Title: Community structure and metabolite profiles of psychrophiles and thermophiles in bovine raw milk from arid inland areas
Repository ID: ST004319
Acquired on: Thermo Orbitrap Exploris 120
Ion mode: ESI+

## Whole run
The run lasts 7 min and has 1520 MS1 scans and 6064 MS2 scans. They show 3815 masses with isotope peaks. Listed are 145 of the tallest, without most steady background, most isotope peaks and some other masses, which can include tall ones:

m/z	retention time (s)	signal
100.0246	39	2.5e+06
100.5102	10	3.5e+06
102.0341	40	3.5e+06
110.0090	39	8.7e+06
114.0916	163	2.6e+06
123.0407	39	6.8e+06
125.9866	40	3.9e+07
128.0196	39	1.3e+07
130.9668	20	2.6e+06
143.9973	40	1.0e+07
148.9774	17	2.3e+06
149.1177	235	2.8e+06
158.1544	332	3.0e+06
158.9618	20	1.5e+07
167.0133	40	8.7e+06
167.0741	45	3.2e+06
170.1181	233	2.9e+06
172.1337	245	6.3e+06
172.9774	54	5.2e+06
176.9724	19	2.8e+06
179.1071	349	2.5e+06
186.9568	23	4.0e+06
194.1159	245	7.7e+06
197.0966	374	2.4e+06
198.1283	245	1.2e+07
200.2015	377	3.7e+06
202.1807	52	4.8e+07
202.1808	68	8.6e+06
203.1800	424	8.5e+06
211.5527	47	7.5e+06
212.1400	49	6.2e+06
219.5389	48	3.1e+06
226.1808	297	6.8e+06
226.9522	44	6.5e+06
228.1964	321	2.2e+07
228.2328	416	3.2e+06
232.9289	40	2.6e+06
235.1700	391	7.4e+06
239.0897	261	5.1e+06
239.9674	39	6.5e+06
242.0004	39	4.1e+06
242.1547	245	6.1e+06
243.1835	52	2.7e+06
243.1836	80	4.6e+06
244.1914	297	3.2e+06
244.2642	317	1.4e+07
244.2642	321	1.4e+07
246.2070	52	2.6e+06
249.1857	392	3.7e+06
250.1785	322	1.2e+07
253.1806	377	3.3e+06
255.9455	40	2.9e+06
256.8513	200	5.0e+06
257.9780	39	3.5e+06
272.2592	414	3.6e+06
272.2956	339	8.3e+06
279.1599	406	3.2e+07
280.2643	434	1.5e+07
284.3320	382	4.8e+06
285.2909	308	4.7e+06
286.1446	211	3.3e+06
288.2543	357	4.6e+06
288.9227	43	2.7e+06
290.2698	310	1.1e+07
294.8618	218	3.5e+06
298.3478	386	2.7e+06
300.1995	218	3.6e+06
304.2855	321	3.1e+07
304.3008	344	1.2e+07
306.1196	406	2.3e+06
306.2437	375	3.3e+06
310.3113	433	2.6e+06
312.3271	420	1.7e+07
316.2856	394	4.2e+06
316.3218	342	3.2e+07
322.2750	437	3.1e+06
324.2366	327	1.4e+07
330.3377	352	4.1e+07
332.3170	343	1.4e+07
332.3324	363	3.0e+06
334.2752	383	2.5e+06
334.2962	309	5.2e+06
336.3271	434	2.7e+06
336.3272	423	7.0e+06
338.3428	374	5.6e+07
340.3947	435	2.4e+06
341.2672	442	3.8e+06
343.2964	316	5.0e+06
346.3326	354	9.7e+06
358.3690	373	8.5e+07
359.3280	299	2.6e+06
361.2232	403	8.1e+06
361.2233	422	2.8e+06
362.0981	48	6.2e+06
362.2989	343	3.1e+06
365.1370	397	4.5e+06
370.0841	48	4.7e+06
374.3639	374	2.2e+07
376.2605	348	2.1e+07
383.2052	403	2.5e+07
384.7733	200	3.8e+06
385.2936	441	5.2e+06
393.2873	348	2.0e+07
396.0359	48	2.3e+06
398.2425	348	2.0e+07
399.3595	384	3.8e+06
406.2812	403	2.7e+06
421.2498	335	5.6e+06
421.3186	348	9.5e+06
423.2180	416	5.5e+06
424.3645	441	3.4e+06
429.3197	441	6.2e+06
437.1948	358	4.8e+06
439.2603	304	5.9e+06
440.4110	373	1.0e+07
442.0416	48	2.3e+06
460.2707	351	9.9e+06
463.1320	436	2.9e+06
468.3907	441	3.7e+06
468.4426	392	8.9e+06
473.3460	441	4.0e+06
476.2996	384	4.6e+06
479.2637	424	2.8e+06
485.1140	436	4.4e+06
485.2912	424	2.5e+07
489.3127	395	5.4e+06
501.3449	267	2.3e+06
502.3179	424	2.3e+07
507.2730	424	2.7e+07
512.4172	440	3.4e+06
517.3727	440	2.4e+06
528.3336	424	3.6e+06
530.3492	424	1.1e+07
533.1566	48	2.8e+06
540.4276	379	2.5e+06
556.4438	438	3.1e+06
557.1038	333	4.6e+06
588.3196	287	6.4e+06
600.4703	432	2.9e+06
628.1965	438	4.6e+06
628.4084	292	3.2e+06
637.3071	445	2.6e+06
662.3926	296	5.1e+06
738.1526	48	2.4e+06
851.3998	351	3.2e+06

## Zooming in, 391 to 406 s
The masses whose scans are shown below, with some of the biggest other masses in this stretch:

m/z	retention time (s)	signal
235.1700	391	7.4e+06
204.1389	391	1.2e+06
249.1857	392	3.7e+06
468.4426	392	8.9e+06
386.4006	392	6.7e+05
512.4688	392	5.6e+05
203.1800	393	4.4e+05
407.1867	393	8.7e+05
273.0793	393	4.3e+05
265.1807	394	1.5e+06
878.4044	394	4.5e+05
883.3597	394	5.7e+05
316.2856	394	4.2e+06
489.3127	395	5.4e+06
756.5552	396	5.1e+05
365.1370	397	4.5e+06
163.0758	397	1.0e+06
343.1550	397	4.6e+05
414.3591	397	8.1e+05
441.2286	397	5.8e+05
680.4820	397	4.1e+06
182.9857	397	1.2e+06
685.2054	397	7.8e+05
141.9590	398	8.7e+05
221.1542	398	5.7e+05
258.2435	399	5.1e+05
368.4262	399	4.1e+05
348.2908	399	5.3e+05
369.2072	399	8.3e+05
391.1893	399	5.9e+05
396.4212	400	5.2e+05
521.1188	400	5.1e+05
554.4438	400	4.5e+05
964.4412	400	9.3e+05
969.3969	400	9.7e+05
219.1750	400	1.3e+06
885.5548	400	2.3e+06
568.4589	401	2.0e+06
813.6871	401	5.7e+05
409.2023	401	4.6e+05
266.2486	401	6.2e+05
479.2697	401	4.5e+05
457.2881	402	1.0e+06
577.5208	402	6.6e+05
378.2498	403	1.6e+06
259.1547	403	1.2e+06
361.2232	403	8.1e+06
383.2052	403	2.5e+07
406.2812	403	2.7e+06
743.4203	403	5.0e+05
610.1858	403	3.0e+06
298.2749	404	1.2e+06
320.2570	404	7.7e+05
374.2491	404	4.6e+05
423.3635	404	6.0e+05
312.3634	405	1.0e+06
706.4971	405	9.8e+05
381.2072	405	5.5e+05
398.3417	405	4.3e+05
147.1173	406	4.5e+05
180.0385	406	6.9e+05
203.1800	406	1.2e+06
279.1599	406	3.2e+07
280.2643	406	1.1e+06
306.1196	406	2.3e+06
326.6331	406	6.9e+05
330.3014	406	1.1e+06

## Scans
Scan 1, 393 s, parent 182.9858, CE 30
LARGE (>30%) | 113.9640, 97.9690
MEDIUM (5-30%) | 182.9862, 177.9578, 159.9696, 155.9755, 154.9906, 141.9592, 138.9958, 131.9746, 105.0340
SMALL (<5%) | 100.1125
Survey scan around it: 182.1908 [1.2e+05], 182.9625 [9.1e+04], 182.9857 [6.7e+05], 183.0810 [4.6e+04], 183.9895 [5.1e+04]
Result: Reads as inorganic or metal-containing ion.

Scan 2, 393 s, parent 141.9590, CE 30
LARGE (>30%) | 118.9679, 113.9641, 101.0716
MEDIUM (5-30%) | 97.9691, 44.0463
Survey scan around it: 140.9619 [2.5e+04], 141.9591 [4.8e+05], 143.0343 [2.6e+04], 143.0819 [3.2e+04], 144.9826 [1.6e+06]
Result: Reads as inorganic or metal-containing ion.

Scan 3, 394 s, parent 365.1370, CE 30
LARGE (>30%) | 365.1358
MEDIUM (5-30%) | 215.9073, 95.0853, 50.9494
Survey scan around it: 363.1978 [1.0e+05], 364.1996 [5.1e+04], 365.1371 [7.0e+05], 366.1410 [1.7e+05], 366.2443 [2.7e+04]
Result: The ion is C20H22NaO5+. This scan alone may not settle the call.

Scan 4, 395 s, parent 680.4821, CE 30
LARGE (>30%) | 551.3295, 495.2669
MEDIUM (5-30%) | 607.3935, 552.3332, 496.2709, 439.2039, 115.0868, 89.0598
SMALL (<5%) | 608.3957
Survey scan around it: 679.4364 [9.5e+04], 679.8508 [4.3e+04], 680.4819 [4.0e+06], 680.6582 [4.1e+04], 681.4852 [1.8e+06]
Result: [M+NH4]+ of C42H63O4P; best candidate, uncertain: Tris(2,4-di-tert-butylphenyl)phosphate, CC(C)(C)c1ccc(OP(=O)(Oc2ccc(C(C)(C)C)cc2C(C)(C)C)Oc2ccc(C(C)(C)C)cc2C(C)(C)C)c(C(C)(C)C)c1. Class: Organic phosphoric acids and derivatives.
Possible structures for C42H63O4P [M+NH4]+ (probability):
  0.60 Tris(2,4-di-tert-butylphenyl)phosphate, CC(C)(C)c1ccc(OP(=O)(Oc2ccc(C(C)(C)C)cc2C(C)(C)C)Oc2ccc(C(C)(C)C)cc2C(C)(C)C)c(C(C)(C)C)c1
  0.40 not listed
Peak formulas, by exact mass:
  439.2039 C26H32O4P+
  495.2669 C30H40O4P+
  551.3295 C34H48O4P+
  607.3935 C38H56O4P+

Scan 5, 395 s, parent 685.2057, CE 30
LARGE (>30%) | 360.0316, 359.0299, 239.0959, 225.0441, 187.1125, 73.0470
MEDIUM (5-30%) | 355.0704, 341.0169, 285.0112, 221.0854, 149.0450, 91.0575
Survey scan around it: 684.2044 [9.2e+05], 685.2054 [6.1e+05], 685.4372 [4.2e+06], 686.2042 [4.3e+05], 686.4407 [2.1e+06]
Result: Reads as siloxane background ion. The spectrum may be mixed.

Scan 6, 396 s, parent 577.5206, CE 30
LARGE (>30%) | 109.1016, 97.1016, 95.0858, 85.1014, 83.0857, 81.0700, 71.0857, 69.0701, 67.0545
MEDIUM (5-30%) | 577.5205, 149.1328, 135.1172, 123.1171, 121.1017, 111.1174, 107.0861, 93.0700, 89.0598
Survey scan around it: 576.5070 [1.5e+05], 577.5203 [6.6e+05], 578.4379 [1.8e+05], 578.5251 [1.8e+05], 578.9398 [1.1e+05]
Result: The ion is C37H69O4+.
Peak formulas, by exact mass:
  67.0545 C5H7+
  69.0701 C5H9+
  71.0857 C5H11+
  81.0700 C6H9+
  83.0857 C6H11+
  85.1014 C6H13+
  93.0700 C7H9+
  95.0858 C7H11+
  97.1016 C7H13+
  107.0861 C8H11+
  109.1016 C8H13+
  111.1174 C8H15+
  121.1017 C9H13+
  123.1171 C9H15+
  135.1172 C10H15+
  149.1328 C11H17+
  577.5205 C37H69O4+ (precursor)

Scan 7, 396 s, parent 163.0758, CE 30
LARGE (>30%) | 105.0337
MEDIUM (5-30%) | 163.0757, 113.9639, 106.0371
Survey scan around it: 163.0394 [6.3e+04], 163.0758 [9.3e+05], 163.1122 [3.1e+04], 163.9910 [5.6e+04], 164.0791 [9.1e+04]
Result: The ion is C10H11O2+.
Possible structures for C10H10O2 [M+H]+ (probability):
  0.41 Benzoylacetone, CC(=O)CC(=O)c1ccccc1
  0.10 Allyl benzoate, C=CCOC(=O)c1ccccc1
  0.49 not listed
Peak formulas, by exact mass:
  105.0337 C7H5O+
  163.0757 C10H11O2+ (precursor)

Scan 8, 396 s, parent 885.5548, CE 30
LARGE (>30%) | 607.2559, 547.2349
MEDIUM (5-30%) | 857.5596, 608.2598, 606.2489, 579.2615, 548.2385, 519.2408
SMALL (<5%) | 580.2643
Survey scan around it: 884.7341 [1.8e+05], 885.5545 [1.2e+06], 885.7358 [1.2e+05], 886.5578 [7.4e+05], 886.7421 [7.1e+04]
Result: Likely formula C55H72N4O6 ([M+H]+, ion C55H73N4O6+).
Peak formulas, by exact mass:
  519.2408 C32H31N4O3+
  547.2349 C33H31N4O4+
  579.2615 C34H35N4O5+
  606.2489 C35H34N4O6+•
  607.2559 C35H35N4O6+
  857.5596 C54H73N4O5+

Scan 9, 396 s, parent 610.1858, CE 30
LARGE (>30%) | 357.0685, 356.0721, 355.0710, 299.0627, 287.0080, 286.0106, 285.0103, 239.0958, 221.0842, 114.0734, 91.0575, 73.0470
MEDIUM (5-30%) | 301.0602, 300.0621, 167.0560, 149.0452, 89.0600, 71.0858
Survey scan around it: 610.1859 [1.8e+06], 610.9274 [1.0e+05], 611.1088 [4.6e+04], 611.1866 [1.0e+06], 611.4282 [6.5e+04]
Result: Small ions: 149.0452 C5H9O5+, 89.0600 C4H9O2+, 71.0858 C5H11+.

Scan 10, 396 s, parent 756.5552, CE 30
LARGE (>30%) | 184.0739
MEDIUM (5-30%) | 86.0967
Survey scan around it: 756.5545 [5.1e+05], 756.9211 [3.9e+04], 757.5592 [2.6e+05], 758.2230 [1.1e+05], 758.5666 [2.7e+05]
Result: PC 34:3, C42H78NO8P, [M+H]+; phosphatidylcholine by its class-specific fragments.
Peak formulas, by exact mass:
  86.0967 C5H12N+
  184.0739 C5H15NO4P+

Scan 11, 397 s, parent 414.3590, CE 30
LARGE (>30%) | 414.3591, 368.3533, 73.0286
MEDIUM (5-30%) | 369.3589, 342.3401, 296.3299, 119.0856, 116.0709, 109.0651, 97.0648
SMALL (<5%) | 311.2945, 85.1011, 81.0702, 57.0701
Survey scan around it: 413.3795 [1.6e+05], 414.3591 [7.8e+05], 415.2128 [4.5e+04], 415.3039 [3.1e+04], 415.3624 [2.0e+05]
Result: The ion is C24H48NO4+.
Peak formulas, by exact mass:
  57.0701 C4H9+
  73.0286 C3H5O2+
  81.0702 C6H9+
  85.1011 C6H13+
  97.0648 C6H9O+
  109.0651 C7H9O+
  116.0709 C5H10NO2+
  119.0856 C9H11+
  311.2945 C20H39O2+
  368.3533 C23H46NO2+
  414.3591 C24H48NO4+ (precursor)

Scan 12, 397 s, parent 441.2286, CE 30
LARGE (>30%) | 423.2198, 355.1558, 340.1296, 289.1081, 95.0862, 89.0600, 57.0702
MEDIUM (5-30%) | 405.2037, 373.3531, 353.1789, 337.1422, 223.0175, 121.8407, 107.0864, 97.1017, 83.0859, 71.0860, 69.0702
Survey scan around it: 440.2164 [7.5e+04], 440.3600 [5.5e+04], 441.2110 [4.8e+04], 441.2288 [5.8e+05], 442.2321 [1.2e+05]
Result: Tentative composition C26H33O6+. This ion alone may not settle the call.
Peak formulas, by exact mass:
  57.0702 C4H9+
  69.0702 C5H9+
  71.0860 C5H11+
  83.0859 C6H11+
  95.0862 C7H11+
  97.1017 C7H13+
  107.0864 C8H11+
  289.1081 C16H17O5+
  355.1558 C21H23O5+

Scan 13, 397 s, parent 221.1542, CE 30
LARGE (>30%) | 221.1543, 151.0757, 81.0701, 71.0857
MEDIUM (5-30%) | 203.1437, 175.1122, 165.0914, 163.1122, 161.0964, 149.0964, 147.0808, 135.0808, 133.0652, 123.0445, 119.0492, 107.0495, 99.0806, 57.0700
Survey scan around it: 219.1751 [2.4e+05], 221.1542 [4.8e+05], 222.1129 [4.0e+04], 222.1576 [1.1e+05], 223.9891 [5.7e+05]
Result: [M+H]+ of C14H20O2, probably 1-(4-ethoxyphenyl)-4-methylpentan-1-one, CCOc1ccc(C(=O)CCC(C)C)cc1.
Possible structures for C14H20O2 [M+H]+ (probability):
  0.72 1-(4-ethoxyphenyl)-4-methylpentan-1-one, CCOc1ccc(C(=O)CCC(C)C)cc1
  0.28 not listed
Peak formulas, by exact mass:
  57.0700 C4H9+
  71.0857 C5H11+
  81.0701 C6H9+
  99.0806 C6H11O+
  107.0495 C7H7O+
  119.0492 C8H7O+
  123.0445 C7H7O2+
  133.0652 C9H9O+
  135.0808 C9H11O+
  147.0808 C10H11O+
  149.0964 C10H13O+
  151.0757 C9H11O2+
  161.0964 C11H13O+
  163.1122 C11H15O+
  165.0914 C10H13O2+
  175.1122 C12H15O+
  203.1437 C14H19O+
  221.1543 C14H21O2+ (precursor)

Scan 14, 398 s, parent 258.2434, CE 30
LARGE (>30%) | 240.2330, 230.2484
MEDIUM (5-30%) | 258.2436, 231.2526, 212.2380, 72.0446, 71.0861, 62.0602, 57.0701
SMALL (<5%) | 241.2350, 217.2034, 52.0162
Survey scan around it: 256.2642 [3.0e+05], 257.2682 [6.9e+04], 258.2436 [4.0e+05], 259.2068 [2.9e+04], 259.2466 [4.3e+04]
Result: Likely formula C15H31NO2 ([M+H]+, ion C15H32NO2+).
Possible structures for C15H31NO2 [M+H]+ (probability):
  0.20 CCCCCCCCCCCCN(C=O)CCO (in silico)
  0.80 not listed
Peak formulas, by exact mass:
  57.0701 C4H9+
  62.0602 C2H8NO+
  71.0861 C5H11+
  72.0446 C3H6NO+
  212.2380 C14H30N+
  230.2484 C14H32NO+
  240.2330 C15H30NO+
  258.2436 C15H32NO2+ (precursor)

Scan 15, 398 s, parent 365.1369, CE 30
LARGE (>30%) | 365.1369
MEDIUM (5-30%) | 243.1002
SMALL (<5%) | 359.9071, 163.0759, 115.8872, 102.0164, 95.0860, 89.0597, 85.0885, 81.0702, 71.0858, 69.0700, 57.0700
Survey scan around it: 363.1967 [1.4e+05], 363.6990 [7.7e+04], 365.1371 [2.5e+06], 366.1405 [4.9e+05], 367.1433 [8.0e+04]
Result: Tentative composition C20H22NaO5+.
Peak formulas, by exact mass:
  57.0700 C4H9+
  69.0700 C5H9+
  71.0858 C5H11+
  81.0702 C6H9+
  95.0860 C7H11+
  163.0759 C10H11O2+
  243.1002 C13H16NaO3+
  365.1369 C20H22NaO5+ (precursor)

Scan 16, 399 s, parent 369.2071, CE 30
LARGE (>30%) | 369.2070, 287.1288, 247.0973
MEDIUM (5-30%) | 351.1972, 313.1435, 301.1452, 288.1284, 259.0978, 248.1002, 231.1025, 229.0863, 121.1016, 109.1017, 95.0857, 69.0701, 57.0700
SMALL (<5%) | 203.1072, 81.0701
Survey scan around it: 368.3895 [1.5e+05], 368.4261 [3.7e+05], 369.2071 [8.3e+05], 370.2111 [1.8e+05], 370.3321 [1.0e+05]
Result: The ion is C23H29O4+.
Peak formulas, by exact mass:
  57.0700 C4H9+
  69.0701 C5H9+
  81.0701 C6H9+
  95.0857 C7H11+
  109.1017 C8H13+
  121.1016 C9H13+
  203.1072 C13H15O2+
  229.0863 C14H13O3+
  231.1025 C14H15O3+
  247.0973 C14H15O4+
  259.0978 C15H15O4+
  287.1288 C17H19O4+
  301.1452 C18H21O4+
  313.1435 C19H21O4+
  351.1972 C23H27O3+
  369.2070 C23H29O4+ (precursor)

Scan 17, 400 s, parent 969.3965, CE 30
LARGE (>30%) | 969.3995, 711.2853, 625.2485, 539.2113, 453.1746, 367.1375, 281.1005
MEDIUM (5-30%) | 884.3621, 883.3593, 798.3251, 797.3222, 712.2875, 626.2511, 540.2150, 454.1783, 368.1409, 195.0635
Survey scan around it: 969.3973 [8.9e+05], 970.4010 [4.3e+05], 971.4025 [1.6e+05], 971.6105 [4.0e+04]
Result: Likely formula C44H66O22 ([M+Na]+, ion C44H66NaO22+).
Possible structures for C44H66O22 [M+Na]+ (probability):
  0.18 CC1CC(=O)OC(C)CC(=O)OC(C)CC(=O)OC(C)CC(=O)OC(C)CC(=O)OC(C)CC(=O)OC(C)CC(=O)OC(C)CC(=O)OC(C)CC(=O)OC(C)CC(=O)OC(C)CC(=O)O1 (in silico)
  0.82 not listed
Peak formulas, by exact mass:
  195.0635 C8H12NaO4+
  281.1005 C12H18NaO6+
  367.1375 C16H24NaO8+
  453.1746 C20H30NaO10+
  539.2113 C24H36NaO12+
  625.2485 C28H42NaO14+
  711.2853 C32H48NaO16+
  797.3222 C36H54NaO18+
  883.3593 C40H60NaO20+
  969.3995 C44H66NaO22+ (precursor)

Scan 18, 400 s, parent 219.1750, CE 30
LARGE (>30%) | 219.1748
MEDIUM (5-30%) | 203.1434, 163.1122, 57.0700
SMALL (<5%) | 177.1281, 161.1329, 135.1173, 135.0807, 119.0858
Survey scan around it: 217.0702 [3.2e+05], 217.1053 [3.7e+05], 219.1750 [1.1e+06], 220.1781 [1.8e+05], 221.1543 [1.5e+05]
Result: The ion is C15H23O+.
Peak formulas, by exact mass:
  57.0700 C4H9+
  119.0858 C9H11+
  135.0807 C9H11O+
  135.1173 C10H15+
  161.1329 C12H17+
  163.1122 C11H15O+
  177.1281 C12H17O+
  203.1434 C14H19O+
  219.1748 C15H23O+ (precursor)

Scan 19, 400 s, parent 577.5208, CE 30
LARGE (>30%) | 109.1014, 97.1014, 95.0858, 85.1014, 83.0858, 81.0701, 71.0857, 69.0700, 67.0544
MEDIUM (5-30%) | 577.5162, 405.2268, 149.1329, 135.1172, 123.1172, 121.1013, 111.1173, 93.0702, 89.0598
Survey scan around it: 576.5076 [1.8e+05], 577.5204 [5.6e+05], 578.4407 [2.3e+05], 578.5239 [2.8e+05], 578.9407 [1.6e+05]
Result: The ion is C37H69O4+.
Peak formulas, by exact mass:
  67.0544 C5H7+
  69.0700 C5H9+
  71.0857 C5H11+
  81.0701 C6H9+
  83.0858 C6H11+
  85.1014 C6H13+
  93.0702 C7H9+
  95.0858 C7H11+
  97.1014 C7H13+
  109.1014 C8H13+
  111.1173 C8H15+
  121.1013 C9H13+
  123.1172 C9H15+
  135.1172 C10H15+
  149.1329 C11H17+
  577.5162 C37H69O4+ (precursor)

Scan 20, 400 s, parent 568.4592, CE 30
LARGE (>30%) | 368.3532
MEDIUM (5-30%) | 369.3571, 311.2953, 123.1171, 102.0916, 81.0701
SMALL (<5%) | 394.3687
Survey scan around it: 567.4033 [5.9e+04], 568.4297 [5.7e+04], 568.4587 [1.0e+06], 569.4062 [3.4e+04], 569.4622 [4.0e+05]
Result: The ion is C33H62NO6+. Class: Fatty Acyls.
Peak formulas, by exact mass:
  81.0701 C6H9+
  102.0916 C5H12NO+
  123.1171 C9H15+
  311.2953 C20H39O2+
  368.3532 C23H46NO2+
  394.3687 C25H48NO2+

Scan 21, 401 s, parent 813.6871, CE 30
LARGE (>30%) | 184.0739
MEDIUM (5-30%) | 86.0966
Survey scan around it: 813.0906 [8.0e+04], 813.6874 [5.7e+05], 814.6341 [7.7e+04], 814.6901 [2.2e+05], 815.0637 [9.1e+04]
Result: SM 42:2;O2, C47H93N2O6P, [M+H]+; sphingomyelin by its class-specific fragments.
Peak formulas, by exact mass:
  86.0966 C5H12N+
  184.0739 C5H15NO4P+

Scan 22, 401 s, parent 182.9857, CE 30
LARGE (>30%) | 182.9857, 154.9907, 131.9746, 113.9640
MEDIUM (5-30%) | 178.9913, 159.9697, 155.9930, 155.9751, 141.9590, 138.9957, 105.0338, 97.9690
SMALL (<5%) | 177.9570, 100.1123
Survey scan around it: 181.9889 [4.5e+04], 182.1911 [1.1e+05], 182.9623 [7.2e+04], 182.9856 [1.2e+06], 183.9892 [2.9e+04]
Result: Reads as inorganic or metal-containing ion. This scan alone may not settle the call.

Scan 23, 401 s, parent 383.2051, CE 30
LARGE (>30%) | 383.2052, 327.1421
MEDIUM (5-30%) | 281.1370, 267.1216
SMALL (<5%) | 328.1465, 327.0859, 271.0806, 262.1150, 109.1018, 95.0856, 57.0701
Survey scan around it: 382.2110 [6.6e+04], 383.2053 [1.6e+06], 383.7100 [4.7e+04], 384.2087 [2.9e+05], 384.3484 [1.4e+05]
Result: [M+Na]+ of C18H32O7, probably Tributyl citrate, CCCCOC(=O)CC(O)(CC(=O)OCCCC)C(=O)OCCCC.
Possible structures for C18H32O7 [M+Na]+ (probability):
  0.87 Tributyl citrate, CCCCOC(=O)CC(O)(CC(=O)OCCCC)C(=O)OCCCC
  0.06 tris(2-methylpropyl) 2-hydroxypropane-1,2,3-tricarboxylate, CC(C)COC(=O)CC(O)(CC(=O)OCC(C)C)C(=O)OCC(C)C
  0.07 not listed
Peak formulas, by exact mass:
  57.0701 C4H9+
  95.0856 C7H11+
  109.1018 C8H13+
  267.1216 C12H20NaO5+
  281.1370 C13H22NaO5+
  327.1421 C14H24NaO7+
  383.2052 C18H32NaO7+ (precursor)

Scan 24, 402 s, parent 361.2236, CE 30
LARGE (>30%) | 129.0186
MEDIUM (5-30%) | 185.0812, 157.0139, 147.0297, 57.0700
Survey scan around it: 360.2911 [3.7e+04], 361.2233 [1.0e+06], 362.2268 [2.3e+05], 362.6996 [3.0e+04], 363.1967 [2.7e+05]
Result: Appears at about the same time as scan 23, and the two masses fit one molecule, C18H32O7, as [M+Na]+ there and [M+H]+ here. [M+H]+ of Tributyl citrate (C18H32O7); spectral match. CCCCOC(=O)CC(O)(CC(=O)OCCCC)C(=O)OCCCC.
Peak formulas, by exact mass:
  57.0700 C4H9+
  129.0186 C5H5O4+
  157.0139 C6H5O5+
  185.0812 C9H13O4+

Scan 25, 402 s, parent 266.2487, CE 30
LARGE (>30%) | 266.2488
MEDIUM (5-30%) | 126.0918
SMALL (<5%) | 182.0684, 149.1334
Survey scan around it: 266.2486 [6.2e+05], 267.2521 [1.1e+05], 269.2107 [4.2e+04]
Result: The ion is C17H32NO+.
Peak formulas, by exact mass:
  126.0918 C7H12NO+
  149.1334 C11H17+
  266.2488 C17H32NO+ (precursor)

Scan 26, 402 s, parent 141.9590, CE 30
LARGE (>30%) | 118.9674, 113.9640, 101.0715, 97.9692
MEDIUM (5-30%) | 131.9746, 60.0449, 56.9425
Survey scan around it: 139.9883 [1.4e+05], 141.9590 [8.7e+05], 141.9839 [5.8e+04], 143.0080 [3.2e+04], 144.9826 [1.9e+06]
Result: Reads as inorganic or metal-containing ion.

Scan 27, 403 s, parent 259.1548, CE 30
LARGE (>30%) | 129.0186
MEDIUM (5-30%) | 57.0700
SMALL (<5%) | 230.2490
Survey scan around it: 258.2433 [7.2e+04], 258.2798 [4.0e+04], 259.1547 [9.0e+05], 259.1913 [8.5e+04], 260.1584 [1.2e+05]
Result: Likely formula C13H22O5 ([M+H]+, ion C13H23O5+).
Possible structures for C13H22O5 [M+H]+ (probability):
  0.13 bis(2-methylpropyl) 3-oxopentanedioate, CC(C)COC(=O)CC(=O)CC(=O)OCC(C)C
  0.08 dibutyl 3-oxopentanedioate, CCCCOC(=O)CC(=O)CC(=O)OCCCC
  0.06 dibutyl 2-acetylpropanedioate, CCCCOC(=O)C(C(C)=O)C(=O)OCCCC
  0.05 bis(2-methylpropyl) 2-acetylpropanedioate, CC(=O)C(C(=O)OCC(C)C)C(=O)OCC(C)C
  0.68 not listed
Peak formulas, by exact mass:
  57.0700 C4H9+
  129.0186 C5H5O4+

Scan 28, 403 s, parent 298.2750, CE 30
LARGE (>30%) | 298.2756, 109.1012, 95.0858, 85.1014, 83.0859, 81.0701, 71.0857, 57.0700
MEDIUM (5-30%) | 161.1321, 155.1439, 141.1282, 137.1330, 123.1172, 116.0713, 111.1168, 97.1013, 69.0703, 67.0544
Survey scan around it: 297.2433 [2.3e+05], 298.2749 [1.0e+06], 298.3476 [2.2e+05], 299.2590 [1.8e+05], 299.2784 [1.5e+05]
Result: The ion is C18H36NO2+.
Peak formulas, by exact mass:
  57.0700 C4H9+
  67.0544 C5H7+
  69.0703 C5H9+
  71.0857 C5H11+
  81.0701 C6H9+
  83.0859 C6H11+
  85.1014 C6H13+
  95.0858 C7H11+
  97.1013 C7H13+
  109.1012 C8H13+
  111.1168 C8H15+
  116.0713 C5H10NO2+
  123.1172 C9H15+
  137.1330 C10H17+
  141.1282 C9H17O+
  155.1439 C10H19O+
  161.1321 C12H17+
  298.2756 C18H36NO2+ (precursor)

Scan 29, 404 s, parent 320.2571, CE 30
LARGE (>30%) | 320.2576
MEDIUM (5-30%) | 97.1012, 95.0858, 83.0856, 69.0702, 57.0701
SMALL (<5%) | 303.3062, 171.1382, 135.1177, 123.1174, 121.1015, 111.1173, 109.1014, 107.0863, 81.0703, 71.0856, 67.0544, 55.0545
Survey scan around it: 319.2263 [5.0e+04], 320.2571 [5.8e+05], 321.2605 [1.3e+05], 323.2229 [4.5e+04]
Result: The ion is C18H35NNaO2+. This ion alone may not settle the call.
Peak formulas, by exact mass:
  55.0545 C4H7+
  57.0701 C4H9+
  67.0544 C5H7+
  69.0702 C5H9+
  71.0856 C5H11+
  81.0703 C6H9+
  83.0856 C6H11+
  95.0858 C7H11+
  97.1012 C7H13+
  107.0863 C8H11+
  109.1014 C8H13+
  111.1173 C8H15+
  121.1015 C9H13+
  123.1174 C9H15+
  135.1177 C10H15+
  171.1382 C10H19O2+
  320.2576 C18H35NNaO2+ (precursor)

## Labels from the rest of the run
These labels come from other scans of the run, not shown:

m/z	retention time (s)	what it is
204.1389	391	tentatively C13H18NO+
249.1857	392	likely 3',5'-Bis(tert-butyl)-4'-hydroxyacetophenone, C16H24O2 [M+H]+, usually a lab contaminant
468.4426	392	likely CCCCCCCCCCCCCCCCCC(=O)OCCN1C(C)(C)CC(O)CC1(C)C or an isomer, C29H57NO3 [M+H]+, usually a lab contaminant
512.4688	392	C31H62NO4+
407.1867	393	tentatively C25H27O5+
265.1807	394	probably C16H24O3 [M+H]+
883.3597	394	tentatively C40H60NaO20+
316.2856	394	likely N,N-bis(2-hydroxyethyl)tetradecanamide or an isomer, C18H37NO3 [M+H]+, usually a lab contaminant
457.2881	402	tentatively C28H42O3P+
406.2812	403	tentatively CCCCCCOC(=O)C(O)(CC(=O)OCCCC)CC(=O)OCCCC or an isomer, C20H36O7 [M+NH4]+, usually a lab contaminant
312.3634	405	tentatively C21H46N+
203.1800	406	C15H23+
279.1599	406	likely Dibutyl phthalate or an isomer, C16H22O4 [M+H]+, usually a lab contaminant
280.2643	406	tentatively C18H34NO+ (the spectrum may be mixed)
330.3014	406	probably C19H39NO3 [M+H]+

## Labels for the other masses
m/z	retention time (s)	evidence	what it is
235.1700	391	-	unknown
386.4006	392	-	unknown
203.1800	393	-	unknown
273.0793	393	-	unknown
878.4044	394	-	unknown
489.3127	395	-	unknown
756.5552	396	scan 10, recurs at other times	PC 34:3, C42H78NO8P [M+H]+ (perhaps background, or a peak's tail)
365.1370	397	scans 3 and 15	probably C20H22NaO5+
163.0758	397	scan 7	C10H11O2+
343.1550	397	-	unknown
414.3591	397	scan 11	C24H48NO4+
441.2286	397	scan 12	tentatively C26H33O6+
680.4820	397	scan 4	tentatively Tris(2,4-di-tert-butylphenyl)phosphate, C42H63O4P [M+NH4]+, usually a lab contaminant
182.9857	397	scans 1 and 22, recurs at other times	probably an inorganic or metal-containing ion (perhaps background, or a peak's tail)
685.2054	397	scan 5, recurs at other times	probably a siloxane background ion (perhaps background, or a peak's tail)
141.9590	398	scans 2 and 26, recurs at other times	probably an inorganic or metal-containing ion (perhaps background, or a peak's tail)
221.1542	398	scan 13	likely 1-(4-ethoxyphenyl)-4-methylpentan-1-one, C14H20O2 [M+H]+
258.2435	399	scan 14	probably C15H31NO2 [M+H]+
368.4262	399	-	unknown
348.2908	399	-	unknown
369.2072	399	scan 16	C23H29O4+
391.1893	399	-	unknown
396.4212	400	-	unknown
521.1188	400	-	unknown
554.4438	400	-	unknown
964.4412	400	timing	probably [M+NH4]+ of the molecule that gives 969.3969 (C44H66O22)
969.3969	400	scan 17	probably C44H66O22 [M+Na]+
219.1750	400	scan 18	C15H23O+
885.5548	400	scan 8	probably C55H72N4O6 [M+H]+
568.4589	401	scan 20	C33H62NO6+
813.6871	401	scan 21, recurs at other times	SM 42:2;O2, C47H93N2O6P [M+H]+ (perhaps background, or a peak's tail)
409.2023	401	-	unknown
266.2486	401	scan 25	C17H32NO+
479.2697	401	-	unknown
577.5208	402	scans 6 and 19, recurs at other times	C37H69O4+ (perhaps background, or a peak's tail)
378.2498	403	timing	probably [M+NH4]+ of the molecule that gives 383.2052 (likely Tributyl citrate), usually a lab contaminant
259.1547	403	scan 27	probably C13H22O5 [M+H]+
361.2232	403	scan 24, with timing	probably [M+H]+ of the molecule that gives 383.2052 (likely Tributyl citrate), usually a lab contaminant
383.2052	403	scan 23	likely Tributyl citrate, C18H32O7 [M+Na]+, usually a lab contaminant
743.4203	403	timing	probably [2M+Na]+ of the molecule that gives 383.2052 (likely Tributyl citrate), usually a lab contaminant
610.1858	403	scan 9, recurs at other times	unknown (perhaps background, or a peak's tail)
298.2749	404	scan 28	C18H36NO2+
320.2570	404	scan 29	probably C18H35NNaO2+
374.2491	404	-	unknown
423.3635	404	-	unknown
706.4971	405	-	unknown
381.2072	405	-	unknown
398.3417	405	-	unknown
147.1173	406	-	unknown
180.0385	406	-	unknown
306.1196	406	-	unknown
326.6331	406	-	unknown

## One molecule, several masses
- At 400 s, 2 masses probably come from one molecule, C44H66O22: 969.3969 [M+Na]+ and 964.4412 [M+NH4]+.
- At 403 s, 4 masses probably come from one molecule, likely Tributyl citrate (C18H32O7), usually a lab contaminant: 383.2052 [M+Na]+, 361.2232 [M+H]+, 378.2498 [M+NH4]+ and 743.4203 [2M+Na]+.